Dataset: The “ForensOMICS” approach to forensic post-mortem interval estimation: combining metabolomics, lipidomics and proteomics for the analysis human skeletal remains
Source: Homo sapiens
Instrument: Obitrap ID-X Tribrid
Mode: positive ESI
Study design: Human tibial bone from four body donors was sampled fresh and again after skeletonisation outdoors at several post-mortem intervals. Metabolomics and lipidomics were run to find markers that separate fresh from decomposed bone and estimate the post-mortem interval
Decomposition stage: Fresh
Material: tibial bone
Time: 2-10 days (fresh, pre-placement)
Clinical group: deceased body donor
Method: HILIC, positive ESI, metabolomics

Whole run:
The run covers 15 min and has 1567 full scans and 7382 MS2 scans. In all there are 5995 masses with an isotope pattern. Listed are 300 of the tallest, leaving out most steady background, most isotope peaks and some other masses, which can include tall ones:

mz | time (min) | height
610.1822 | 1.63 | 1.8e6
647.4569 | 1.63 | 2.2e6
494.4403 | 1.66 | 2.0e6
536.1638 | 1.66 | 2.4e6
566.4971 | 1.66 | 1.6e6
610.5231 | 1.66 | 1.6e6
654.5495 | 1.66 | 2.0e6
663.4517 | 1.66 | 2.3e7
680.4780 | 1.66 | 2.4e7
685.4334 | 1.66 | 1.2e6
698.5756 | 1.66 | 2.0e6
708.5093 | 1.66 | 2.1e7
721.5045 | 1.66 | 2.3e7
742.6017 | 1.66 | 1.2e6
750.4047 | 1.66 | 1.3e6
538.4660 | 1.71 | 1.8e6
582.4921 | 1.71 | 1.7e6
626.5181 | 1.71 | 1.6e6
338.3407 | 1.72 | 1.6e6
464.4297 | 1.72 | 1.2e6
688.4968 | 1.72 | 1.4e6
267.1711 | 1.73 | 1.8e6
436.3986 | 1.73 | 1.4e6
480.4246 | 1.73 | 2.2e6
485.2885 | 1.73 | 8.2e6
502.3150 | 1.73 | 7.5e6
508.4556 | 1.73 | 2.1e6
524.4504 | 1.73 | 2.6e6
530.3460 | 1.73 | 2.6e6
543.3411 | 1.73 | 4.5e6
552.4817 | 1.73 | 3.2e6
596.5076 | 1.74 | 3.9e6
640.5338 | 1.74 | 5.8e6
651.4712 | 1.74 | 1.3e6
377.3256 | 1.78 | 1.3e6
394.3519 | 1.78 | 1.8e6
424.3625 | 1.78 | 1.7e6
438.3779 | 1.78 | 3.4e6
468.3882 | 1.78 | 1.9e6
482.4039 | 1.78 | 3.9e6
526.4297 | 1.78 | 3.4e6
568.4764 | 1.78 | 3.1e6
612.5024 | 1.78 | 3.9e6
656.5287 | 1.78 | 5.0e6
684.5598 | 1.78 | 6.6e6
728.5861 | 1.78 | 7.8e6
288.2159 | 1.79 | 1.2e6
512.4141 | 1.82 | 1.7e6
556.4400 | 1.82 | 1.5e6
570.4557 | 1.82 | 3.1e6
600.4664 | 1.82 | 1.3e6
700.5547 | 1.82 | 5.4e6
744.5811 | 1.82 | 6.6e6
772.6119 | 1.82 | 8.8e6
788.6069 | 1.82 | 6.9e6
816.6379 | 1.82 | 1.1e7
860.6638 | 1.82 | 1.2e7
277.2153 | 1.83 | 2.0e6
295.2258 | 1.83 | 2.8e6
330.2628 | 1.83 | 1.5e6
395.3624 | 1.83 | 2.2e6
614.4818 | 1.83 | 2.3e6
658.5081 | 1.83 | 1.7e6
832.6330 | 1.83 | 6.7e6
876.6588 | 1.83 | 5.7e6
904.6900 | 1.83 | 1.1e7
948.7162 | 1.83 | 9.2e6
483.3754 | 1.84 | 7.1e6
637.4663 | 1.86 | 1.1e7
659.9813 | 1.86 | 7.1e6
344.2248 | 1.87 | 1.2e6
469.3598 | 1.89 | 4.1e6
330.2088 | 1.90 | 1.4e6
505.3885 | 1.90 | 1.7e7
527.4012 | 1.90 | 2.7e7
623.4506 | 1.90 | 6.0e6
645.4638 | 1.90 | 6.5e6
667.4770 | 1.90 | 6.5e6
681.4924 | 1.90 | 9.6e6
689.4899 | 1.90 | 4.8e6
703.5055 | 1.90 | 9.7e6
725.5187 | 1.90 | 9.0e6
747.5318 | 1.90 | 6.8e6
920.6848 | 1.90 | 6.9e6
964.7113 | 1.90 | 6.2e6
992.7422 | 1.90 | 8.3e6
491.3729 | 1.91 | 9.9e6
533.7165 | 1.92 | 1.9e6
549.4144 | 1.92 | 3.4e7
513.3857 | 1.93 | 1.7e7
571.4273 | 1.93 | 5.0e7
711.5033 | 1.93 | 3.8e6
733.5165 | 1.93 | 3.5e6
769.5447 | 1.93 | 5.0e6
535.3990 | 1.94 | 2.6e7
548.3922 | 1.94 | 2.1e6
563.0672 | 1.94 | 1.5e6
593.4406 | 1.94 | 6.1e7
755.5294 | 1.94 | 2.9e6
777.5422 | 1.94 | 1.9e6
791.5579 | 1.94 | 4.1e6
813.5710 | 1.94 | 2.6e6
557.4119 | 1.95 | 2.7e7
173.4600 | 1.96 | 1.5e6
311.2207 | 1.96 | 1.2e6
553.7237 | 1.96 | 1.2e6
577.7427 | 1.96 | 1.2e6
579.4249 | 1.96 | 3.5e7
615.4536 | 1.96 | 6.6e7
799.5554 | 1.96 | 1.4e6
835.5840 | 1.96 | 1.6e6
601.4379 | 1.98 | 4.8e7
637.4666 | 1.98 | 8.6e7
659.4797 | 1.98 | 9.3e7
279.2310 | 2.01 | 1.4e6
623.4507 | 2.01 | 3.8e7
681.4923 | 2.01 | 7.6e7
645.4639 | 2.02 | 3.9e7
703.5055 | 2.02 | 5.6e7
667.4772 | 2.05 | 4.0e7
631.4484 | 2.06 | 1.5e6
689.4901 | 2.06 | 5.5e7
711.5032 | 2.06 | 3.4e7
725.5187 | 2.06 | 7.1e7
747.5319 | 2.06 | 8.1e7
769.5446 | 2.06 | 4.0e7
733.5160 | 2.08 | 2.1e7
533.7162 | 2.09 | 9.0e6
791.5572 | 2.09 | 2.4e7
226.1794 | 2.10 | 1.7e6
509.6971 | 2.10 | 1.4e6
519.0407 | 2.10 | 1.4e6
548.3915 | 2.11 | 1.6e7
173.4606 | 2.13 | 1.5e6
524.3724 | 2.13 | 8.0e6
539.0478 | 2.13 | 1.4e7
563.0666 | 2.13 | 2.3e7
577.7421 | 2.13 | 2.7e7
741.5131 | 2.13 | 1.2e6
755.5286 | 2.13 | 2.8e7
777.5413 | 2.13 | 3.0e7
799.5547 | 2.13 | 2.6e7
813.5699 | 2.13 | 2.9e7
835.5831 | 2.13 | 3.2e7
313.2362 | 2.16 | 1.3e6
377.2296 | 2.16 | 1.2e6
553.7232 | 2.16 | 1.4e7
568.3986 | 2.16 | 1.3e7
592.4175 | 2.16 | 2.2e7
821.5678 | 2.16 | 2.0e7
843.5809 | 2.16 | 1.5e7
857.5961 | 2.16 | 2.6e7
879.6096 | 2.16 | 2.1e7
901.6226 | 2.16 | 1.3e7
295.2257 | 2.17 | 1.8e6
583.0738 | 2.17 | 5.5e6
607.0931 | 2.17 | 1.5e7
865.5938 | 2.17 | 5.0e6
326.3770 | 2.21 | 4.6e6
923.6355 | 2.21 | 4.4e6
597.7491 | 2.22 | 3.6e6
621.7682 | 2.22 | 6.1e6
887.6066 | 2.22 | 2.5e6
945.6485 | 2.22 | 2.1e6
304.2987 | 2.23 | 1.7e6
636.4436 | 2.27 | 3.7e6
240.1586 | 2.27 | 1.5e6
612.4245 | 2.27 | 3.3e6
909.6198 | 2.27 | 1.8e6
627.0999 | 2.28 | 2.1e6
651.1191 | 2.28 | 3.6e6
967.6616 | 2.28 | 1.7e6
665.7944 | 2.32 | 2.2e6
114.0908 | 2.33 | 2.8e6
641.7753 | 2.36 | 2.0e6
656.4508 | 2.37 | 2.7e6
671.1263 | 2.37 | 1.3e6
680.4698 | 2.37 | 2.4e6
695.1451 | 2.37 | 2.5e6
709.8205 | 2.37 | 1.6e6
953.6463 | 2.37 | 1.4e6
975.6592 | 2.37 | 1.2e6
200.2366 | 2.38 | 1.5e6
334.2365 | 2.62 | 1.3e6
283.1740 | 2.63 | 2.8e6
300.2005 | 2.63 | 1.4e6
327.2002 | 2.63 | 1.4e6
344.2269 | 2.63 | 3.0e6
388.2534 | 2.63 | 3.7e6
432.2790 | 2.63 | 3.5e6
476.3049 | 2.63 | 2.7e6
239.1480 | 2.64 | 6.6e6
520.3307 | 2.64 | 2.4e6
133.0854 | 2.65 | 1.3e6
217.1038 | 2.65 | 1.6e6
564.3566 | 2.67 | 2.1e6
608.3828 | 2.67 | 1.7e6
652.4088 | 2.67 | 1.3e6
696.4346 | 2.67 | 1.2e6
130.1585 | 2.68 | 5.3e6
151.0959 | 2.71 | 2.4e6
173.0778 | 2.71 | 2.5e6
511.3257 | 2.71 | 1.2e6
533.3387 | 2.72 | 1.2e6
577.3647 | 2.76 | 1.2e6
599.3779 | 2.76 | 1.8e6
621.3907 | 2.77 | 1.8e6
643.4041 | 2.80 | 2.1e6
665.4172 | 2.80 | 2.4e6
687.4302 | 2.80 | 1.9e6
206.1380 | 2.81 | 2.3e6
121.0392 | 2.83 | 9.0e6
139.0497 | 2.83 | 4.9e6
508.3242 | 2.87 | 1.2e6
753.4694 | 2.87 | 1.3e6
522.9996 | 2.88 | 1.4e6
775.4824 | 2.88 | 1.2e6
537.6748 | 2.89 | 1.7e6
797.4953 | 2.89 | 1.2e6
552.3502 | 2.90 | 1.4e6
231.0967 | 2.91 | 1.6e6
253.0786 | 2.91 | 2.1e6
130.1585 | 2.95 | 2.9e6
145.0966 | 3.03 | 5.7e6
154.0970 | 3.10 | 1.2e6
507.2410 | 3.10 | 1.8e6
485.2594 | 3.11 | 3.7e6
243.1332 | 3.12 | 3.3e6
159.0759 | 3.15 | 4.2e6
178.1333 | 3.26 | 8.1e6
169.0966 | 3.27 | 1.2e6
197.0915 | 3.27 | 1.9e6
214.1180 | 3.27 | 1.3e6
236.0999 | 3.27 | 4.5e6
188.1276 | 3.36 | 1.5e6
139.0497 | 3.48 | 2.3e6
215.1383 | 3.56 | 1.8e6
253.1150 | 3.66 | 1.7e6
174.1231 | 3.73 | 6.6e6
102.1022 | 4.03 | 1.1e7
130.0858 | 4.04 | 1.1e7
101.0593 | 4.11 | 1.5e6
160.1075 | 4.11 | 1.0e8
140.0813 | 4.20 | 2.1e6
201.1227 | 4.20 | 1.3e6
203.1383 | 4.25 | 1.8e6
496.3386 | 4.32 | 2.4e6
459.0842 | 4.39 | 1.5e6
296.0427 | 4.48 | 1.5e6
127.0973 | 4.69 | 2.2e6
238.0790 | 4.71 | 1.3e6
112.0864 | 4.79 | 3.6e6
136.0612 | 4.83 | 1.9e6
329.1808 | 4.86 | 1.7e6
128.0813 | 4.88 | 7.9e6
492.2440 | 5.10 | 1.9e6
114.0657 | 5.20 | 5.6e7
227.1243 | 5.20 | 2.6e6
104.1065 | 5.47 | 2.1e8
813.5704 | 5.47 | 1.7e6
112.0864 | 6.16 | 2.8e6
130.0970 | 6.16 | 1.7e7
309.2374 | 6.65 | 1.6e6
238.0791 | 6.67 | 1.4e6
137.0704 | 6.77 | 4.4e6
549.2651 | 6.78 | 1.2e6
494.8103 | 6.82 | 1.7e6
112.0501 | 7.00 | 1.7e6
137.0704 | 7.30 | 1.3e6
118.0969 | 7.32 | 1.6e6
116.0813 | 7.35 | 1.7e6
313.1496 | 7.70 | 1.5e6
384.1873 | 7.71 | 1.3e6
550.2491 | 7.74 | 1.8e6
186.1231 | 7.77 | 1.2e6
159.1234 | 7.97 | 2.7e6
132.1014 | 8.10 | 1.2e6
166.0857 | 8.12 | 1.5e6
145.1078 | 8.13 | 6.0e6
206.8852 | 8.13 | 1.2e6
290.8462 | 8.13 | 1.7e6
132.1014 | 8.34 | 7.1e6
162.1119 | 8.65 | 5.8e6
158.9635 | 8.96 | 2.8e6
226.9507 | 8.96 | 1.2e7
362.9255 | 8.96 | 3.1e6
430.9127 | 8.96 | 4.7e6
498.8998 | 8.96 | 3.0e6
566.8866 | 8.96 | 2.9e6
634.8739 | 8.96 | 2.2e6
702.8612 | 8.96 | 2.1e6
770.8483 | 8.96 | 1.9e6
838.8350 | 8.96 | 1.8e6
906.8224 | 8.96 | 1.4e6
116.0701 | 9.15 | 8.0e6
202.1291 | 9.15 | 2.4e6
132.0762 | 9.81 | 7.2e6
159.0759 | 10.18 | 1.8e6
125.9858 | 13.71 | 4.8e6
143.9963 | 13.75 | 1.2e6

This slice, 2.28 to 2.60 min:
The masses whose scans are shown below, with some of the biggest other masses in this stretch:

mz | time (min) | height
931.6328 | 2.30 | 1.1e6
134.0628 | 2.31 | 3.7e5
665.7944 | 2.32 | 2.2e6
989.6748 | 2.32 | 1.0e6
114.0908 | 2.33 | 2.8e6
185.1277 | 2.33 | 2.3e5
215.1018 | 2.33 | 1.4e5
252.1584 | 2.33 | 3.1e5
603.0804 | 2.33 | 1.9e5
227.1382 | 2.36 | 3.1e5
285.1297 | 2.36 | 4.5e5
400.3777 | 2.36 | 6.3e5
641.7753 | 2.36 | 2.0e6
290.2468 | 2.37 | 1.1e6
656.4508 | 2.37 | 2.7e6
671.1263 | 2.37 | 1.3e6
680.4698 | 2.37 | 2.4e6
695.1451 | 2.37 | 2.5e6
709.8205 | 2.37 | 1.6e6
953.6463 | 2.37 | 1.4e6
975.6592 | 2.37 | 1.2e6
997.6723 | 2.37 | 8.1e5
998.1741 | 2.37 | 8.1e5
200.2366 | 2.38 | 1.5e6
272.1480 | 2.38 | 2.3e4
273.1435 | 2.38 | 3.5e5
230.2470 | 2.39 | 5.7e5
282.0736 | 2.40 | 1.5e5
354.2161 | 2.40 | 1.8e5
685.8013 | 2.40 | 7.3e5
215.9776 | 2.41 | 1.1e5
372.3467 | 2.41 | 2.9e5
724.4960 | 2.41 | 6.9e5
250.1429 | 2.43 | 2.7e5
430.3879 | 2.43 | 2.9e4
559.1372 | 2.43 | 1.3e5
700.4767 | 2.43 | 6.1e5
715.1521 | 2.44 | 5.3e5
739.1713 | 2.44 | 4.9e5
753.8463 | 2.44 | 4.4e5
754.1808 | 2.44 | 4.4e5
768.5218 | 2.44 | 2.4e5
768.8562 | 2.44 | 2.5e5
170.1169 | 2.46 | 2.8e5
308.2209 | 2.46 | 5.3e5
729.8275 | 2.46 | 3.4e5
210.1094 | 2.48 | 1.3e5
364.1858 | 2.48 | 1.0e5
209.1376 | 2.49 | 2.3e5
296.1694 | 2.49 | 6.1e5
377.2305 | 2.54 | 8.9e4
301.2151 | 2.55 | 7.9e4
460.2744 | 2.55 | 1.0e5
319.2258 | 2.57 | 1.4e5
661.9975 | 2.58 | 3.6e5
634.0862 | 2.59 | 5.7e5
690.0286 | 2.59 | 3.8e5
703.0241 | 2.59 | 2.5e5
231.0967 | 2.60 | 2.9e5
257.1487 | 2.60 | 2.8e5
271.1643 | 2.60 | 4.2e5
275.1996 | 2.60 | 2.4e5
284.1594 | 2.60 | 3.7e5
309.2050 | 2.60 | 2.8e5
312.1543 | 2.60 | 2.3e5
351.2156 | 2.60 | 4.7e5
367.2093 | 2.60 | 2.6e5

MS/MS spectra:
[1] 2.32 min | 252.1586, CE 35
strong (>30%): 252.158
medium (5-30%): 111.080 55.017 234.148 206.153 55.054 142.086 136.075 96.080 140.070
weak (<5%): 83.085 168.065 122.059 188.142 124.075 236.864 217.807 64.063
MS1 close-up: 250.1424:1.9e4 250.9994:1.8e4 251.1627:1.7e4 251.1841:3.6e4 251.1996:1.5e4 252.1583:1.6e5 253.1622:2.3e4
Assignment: Composition C14H22NO3+; not identified further. Estimated probability 0.99.
Peak assignments: 55.017 C3H3O+ (loss of C11H19NO2); 55.054 C4H7+ (loss of C10H15NO3); 83.085 C6H11+ (loss of C8H11NO3); 96.080 C6H10N+ (loss of C8H12O3); 111.080 C7H11O+ (loss of C7H11NO2); 122.059 C7H8NO+ (loss of C7H14O2); 124.075 C7H10NO+ (loss of C7H12O2); 136.075 C8H10NO+ (loss of C6H12O2); 140.070 C7H10NO2+ (loss of C7H12O); 142.086 C7H12NO2+ (loss of C7H10O); 168.065 C8H10NO3+ (loss of C6H12); 188.142 C13H18N+ (loss of CH2O2 + H2O); 206.153 C13H20NO+ (loss of CH2O2); 234.148 C14H20NO2+ (loss of H2O); 252.158 C14H22NO3+ (precursor)

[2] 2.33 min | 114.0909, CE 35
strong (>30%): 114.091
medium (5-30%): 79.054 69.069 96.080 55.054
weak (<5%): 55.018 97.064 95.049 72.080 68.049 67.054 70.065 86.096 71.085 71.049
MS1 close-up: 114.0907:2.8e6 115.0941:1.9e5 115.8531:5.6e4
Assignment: Composition C6H12NO+; not identified further. Estimated probability 1.00.
Peak assignments: 55.018 C3H3O+ (loss of C3H9N); 55.054 C4H7+ (loss of C2H5NO); 67.054 C5H7+ (loss of CH5NO); 68.049 C4H6N+ (loss of C2H6O); 69.069 C5H9+ (loss of CH3NO); 70.065 C4H8N+ (loss of C2H4O); 71.049 C4H7O+ (loss of C2H5N); 71.085 C5H11+ (loss of HNCO); 72.080 C4H10N+ (loss of C2H2O); 79.054 C6H7+ (loss of H2O + NH3); 86.096 C5H12N+ (loss of CO); 96.080 C6H10N+ (loss of H2O); 97.064 C6H9O+ (loss of NH3); 114.091 C6H12NO+ (precursor)

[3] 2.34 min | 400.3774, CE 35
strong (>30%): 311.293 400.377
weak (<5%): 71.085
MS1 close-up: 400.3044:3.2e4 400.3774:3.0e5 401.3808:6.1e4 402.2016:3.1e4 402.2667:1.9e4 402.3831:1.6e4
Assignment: [M]+ of C24H50NO3; a weak lead is 2-hydroxyethyl-dimethyl-(2-octadecanoyloxyethyl)azanium, CCCCCCCCCCCCCCCCCC(=O)OCC[N+](C)(C)CCO or something close to it. Estimated probability 0.51.
Peak assignments: 311.293 C20H39O2+ (loss of C4H11NO); 400.377 C24H50NO3+ (precursor)
Structure candidates for C24H50NO3 [M]+, most likely first: 2-hydroxyethyl-dimethyl-(2-octadecanoyloxyethyl)azanium, CCCCCCCCCCCCCCCCCC(=O)OCC[N+](C)(C)CCO, p=30%; not listed, p=70%

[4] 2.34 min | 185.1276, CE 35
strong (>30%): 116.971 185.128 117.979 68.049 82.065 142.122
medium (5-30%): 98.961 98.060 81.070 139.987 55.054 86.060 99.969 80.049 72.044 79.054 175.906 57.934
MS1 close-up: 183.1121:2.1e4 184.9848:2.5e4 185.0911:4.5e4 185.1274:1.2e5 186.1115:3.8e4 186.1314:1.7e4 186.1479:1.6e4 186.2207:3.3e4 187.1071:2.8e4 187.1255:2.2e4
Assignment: Best ion formula, uncertain: C9H17N2O2+.

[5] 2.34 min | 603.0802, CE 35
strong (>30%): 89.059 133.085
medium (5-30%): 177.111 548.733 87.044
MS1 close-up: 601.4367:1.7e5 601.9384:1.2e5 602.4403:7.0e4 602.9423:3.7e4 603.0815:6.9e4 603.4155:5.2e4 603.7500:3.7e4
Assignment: Tentative formulas, best first: C23H23O19+, score 0.83. If right, neutral C23H22O19, [M+H]+. Under C23H23O19+: peaks explained: 133.085 C6H13O3+, 89.059 C4H9O2+, 87.044 C4H7O2+. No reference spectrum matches. The spectrum may be mixed.

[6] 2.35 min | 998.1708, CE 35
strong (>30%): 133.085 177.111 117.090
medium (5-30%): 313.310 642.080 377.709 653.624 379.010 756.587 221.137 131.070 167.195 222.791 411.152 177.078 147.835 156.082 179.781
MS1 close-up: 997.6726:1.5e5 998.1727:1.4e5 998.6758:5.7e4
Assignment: No formula scored well. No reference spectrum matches. The spectrum may be mixed.

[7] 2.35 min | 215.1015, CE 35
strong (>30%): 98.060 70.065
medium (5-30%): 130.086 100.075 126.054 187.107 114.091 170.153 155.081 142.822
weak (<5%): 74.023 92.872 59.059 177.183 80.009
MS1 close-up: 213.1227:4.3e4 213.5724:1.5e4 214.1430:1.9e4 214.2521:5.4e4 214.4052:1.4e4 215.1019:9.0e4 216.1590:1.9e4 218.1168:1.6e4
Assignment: C9H15N2O4+; most likely C9H14N2O4 as [M+H]+. No structure assigned. Estimated probability 0.96.
Peak assignments: 59.059 C2H7N2+ (loss of C7H8O4); 70.065 C4H8N+ (loss of C5H7NO4); 74.023 C2H4NO2+ (loss of C7H11NO2); 98.060 C5H8NO+ (loss of C4H7NO3); 100.075 C5H10NO+ (loss of C4H5NO3); 114.091 C6H12NO+ (loss of C3H3NO3); 126.054 C6H8NO2+ (loss of C3H7NO2); 130.086 C6H12NO2+ (loss of C3H3NO2); 155.081 C7H11N2O2+ (loss of C2H4O2); 187.107 C8H15N2O3+ (loss of CO)
Structure candidates for C9H14N2O4 [M+H]+, most likely first: CC(NC(=O)C1CCCN1C=O)C(=O)O (in silico), p=19%; not listed, p=81%

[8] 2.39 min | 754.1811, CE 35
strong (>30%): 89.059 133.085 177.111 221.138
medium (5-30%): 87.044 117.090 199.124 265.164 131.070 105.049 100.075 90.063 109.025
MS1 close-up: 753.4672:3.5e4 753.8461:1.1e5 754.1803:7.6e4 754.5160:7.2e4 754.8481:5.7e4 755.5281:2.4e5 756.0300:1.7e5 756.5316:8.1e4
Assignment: No formula scored well. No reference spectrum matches. The spectrum may be mixed.

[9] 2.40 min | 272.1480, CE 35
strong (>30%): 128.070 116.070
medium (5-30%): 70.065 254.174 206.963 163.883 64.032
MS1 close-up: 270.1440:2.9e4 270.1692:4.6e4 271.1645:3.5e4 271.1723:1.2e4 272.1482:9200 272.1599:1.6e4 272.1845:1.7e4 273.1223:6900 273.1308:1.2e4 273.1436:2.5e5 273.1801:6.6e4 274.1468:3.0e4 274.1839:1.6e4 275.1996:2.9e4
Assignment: C13H22NO5+; most likely C13H21NO5 as [M+H]+. No structure assigned. A better scan would help confirm this. Estimated probability 0.75. The spectrum may be mixed.
Peak assignments: 70.065 C4H8N+; 116.070 C5H10NO2+ (loss of C8H12O3); 128.070 C6H10NO2+ (loss of C7H12O3)

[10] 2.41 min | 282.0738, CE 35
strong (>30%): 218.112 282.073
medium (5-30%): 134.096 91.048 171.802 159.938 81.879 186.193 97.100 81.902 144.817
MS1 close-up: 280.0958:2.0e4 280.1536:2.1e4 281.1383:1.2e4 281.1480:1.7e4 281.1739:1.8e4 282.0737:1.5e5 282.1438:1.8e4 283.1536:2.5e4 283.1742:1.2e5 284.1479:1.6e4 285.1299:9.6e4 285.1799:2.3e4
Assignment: No formula scored well. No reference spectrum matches.

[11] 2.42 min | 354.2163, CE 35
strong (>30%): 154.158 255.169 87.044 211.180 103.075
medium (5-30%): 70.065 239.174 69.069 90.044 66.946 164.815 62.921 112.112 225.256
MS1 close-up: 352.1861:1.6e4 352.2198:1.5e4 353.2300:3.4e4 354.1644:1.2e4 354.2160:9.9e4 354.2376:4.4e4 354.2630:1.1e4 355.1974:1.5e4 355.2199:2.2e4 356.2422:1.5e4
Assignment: No formula scored well. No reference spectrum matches.

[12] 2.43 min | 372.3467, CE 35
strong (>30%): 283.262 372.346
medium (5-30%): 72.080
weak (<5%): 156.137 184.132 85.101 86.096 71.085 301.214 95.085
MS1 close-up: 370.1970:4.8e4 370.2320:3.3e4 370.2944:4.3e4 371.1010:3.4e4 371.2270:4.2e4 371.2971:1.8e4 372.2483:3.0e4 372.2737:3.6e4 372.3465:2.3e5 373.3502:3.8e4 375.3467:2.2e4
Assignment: [M]+ of C22H46NO3; probably 2-hexadecanoyloxyethyl-(2-hydroxyethyl)-dimethylazanium, CCCCCCCCCCCCCCCC(=O)OCC[N+](C)(C)CCO or a near isomer. Estimated probability 0.78.
Peak assignments: 72.080 C4H10N+; 283.262 C18H35O2+ (loss of C4H11NO); 372.346 C22H46NO3+ (precursor)

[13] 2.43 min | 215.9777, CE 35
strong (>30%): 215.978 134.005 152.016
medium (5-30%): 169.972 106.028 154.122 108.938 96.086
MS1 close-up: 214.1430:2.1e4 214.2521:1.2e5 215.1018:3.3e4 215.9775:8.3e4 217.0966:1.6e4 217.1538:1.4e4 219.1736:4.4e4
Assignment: [M+H]+ of C7H5NO3S2; best candidate, uncertain: 2-Benzothiazolesulfonic acid, O=S(=O)(O)c1nc2ccccc2s1. Estimated probability 0.51.
Peak assignments: 106.028 C6H4NO+ (loss of CH2O2S2); 134.005 C7H4NS+ (loss of H2O3S); 152.016 C7H6NOS+ (loss of O2S); 169.972 C6H4NOS2+ (loss of CH2O2); 215.978 C7H6NO3S2+ (precursor)
Structure candidates for C7H5NO3S2 [M+H]+, most likely first: 2-Benzothiazolesulfonic acid, O=S(=O)(O)c1nc2ccccc2s1, p=51%; not listed, p=49%

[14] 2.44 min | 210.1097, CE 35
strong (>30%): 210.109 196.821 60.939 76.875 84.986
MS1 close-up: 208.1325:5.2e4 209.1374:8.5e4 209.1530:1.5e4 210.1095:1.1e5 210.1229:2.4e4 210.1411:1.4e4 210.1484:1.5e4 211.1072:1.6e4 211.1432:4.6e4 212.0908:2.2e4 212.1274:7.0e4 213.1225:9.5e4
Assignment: Best ion formula, uncertain: C9H17NNaO3+. A better scan would help confirm this. Some main peaks are unassigned, so the spectrum may be mixed.

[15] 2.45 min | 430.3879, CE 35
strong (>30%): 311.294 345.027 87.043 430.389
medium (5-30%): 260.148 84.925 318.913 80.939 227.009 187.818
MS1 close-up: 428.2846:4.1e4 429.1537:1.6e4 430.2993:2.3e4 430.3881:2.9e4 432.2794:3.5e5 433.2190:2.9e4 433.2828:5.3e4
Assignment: Best ion formula, uncertain: C25H52NO4+. Some main peaks are unassigned, so the spectrum may be mixed.

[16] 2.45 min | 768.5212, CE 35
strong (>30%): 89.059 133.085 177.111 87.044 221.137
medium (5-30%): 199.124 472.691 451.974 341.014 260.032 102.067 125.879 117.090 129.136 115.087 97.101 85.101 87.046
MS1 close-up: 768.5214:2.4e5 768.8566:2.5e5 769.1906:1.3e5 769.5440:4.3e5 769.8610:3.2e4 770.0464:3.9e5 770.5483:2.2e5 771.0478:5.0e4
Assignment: No formula scored well. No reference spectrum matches. The spectrum may be mixed.

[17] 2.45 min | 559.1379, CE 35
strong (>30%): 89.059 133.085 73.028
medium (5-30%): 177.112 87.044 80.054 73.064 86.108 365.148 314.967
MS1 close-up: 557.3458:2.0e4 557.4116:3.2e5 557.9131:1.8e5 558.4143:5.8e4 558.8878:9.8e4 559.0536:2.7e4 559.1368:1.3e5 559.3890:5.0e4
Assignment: No formula scored well. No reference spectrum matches. The spectrum may be mixed.

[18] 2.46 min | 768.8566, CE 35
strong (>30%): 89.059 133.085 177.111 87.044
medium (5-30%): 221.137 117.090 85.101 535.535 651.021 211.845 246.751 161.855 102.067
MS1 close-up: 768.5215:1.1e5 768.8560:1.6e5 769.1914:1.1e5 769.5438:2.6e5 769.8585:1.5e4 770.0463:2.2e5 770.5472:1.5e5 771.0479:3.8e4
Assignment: No formula scored well. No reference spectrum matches. The spectrum may be mixed.

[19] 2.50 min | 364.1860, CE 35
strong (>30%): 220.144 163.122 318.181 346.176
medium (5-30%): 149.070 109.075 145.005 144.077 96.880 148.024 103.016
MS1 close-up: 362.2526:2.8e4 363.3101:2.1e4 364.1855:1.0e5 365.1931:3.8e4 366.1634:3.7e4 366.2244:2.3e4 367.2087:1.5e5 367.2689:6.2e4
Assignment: Best ion formula, uncertain: C18H26N3O5+. Estimated probability 0.51.
Peak assignments: 109.075 C6H9N2+; 148.024 C4H6NO5+; 149.070 C8H9N2O+; 163.122 C10H15N2+; 220.144 C12H18N3O+ (loss of C6H8O4); 318.181 C17H24N3O3+ (loss of CH2O2)

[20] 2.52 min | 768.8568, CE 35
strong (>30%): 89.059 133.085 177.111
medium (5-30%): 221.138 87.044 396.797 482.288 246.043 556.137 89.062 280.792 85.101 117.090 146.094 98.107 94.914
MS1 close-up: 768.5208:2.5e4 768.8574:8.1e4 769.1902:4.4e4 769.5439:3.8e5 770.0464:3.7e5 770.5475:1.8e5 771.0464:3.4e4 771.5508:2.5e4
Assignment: No formula scored well. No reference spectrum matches.

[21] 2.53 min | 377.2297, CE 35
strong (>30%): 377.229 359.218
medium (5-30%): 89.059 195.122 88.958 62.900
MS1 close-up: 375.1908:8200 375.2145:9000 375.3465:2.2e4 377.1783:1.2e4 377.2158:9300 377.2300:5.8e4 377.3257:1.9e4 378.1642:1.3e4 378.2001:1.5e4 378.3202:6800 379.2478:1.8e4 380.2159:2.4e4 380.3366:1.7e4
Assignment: Losses from the precursor: H2O to 359.218. Tentative formulas, best first: C20H34NaO5+, score 0.27. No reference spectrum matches.

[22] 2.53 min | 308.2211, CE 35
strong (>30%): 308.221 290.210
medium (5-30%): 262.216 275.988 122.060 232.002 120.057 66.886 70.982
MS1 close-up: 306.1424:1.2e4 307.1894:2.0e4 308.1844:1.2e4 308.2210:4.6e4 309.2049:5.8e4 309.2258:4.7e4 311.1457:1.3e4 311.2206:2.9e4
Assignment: Losses from the precursor: H2O to 290.210, CH2O2 to 262.216. No formula scored well. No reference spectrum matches.

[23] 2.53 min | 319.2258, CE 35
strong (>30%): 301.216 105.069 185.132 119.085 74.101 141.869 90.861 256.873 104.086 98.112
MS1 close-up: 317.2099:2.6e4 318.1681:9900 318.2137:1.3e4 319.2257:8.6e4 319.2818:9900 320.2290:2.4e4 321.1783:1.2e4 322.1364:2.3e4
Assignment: Composition C20H31O3+; not identified further.

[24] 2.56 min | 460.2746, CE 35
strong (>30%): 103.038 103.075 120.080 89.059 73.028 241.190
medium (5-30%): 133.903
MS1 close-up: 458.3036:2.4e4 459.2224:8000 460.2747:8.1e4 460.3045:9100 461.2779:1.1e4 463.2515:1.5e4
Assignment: Composition C19H42NO11+; not identified further. A better scan would help confirm this. Estimated probability 0.96.
Peak assignments: 73.028 C3H5O2+; 89.059 C4H9O2+; 103.038 C4H7O3+; 103.075 C5H11O2+

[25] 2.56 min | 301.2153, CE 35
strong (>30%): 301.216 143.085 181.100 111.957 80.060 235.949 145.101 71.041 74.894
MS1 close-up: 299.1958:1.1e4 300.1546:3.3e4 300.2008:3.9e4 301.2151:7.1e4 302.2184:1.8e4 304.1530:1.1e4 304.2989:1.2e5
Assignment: Best ion formula, uncertain: C20H29O2+. Some main peaks are unassigned, so the spectrum may be mixed.

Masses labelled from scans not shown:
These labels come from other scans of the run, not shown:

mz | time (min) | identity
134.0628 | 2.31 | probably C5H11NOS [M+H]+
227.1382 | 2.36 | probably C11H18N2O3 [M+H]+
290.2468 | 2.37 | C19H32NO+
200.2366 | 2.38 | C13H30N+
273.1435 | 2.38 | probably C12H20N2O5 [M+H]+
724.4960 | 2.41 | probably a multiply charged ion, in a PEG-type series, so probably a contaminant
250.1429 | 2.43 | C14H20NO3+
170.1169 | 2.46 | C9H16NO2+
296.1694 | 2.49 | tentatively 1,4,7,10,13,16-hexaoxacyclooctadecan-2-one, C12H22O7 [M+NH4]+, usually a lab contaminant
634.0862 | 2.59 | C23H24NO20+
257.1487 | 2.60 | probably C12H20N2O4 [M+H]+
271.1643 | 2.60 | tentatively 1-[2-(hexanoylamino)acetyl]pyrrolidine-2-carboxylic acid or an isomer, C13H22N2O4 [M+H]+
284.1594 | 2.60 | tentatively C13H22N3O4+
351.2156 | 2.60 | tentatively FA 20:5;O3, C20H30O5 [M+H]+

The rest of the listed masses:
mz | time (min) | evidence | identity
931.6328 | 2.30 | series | probably an ethoxylated polymer, in a series 44.026 Da apart in neutral mass
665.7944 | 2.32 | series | probably an ethoxylated polymer, in a series 44.026 Da apart in neutral mass
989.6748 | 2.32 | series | probably an ethoxylated polymer, in a series 44.026 Da apart in neutral mass
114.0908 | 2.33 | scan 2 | C6H12NO+
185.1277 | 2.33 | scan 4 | tentatively C9H17N2O2+
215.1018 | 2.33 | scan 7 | probably C9H14N2O4 [M+H]+
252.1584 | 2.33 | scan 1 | C14H22NO3+
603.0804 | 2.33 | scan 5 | no label
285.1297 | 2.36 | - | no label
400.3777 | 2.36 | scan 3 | tentatively 2-hydroxyethyl-dimethyl-(2-octadecanoyloxyethyl)azanium or an isomer, C24H50NO3 [M]+, usually a lab contaminant
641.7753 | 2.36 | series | probably an ethoxylated polymer, in a series 44.026 Da apart in neutral mass
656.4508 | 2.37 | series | probably an ethoxylated polymer, in a series 44.026 Da apart in neutral mass
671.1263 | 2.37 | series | probably an ethoxylated polymer, in a series 44.026 Da apart in neutral mass
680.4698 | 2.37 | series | probably an ethoxylated polymer, in a series 44.026 Da apart in neutral mass
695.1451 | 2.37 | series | probably an ethoxylated polymer, in a series 44.026 Da apart in neutral mass
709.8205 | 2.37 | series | probably an ethoxylated polymer, in a series 44.026 Da apart in neutral mass
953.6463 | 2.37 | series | probably an ethoxylated polymer, in a series 44.026 Da apart in neutral mass
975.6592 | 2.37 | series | probably an ethoxylated polymer, in a series 44.026 Da apart in neutral mass
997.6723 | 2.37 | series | probably an ethoxylated polymer, in a series 44.026 Da apart in neutral mass
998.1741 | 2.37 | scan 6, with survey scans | probably an isotope peak of 997.6723
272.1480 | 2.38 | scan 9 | probably C13H21NO5 [M+H]+ (the spectrum may be mixed)
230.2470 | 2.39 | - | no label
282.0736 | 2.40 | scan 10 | no label
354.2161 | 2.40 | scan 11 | no label
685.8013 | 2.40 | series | probably an ethoxylated polymer, in a series 44.026 Da apart in neutral mass
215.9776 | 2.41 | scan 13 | tentatively 2-Benzothiazolesulfonic acid, C7H5NO3S2 [M+H]+, usually a lab contaminant
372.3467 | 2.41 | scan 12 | likely 2-hexadecanoyloxyethyl-(2-hydroxyethyl)-dimethylazanium or an isomer, C22H46NO3 [M]+
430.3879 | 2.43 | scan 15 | tentatively C25H52NO4+ (the spectrum may be mixed)
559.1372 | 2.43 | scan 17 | no label
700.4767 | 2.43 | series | probably an ethoxylated polymer, in a series 44.026 Da apart in neutral mass
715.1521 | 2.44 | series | probably an ethoxylated polymer, in a series 44.026 Da apart in neutral mass
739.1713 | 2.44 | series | probably an ethoxylated polymer, in a series 44.026 Da apart in neutral mass
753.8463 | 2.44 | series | probably an ethoxylated polymer, in a series 44.026 Da apart in neutral mass
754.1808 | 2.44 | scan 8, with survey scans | probably an isotope peak of 753.8463
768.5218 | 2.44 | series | probably an ethoxylated polymer, in a series 44.026 Da apart in neutral mass
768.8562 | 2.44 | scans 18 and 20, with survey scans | probably an isotope peak of 768.5218
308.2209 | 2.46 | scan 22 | no label
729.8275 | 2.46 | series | probably an ethoxylated polymer, in a series 44.026 Da apart in neutral mass
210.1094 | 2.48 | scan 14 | tentatively C9H17NNaO3+ (the spectrum may be mixed)
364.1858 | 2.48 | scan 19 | tentatively C18H26N3O5+
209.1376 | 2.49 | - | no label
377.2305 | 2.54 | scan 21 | no label
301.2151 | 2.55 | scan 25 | tentatively C20H29O2+ (the spectrum may be mixed)
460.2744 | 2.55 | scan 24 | probably C19H42NO11+
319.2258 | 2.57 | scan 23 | probably C20H31O3+
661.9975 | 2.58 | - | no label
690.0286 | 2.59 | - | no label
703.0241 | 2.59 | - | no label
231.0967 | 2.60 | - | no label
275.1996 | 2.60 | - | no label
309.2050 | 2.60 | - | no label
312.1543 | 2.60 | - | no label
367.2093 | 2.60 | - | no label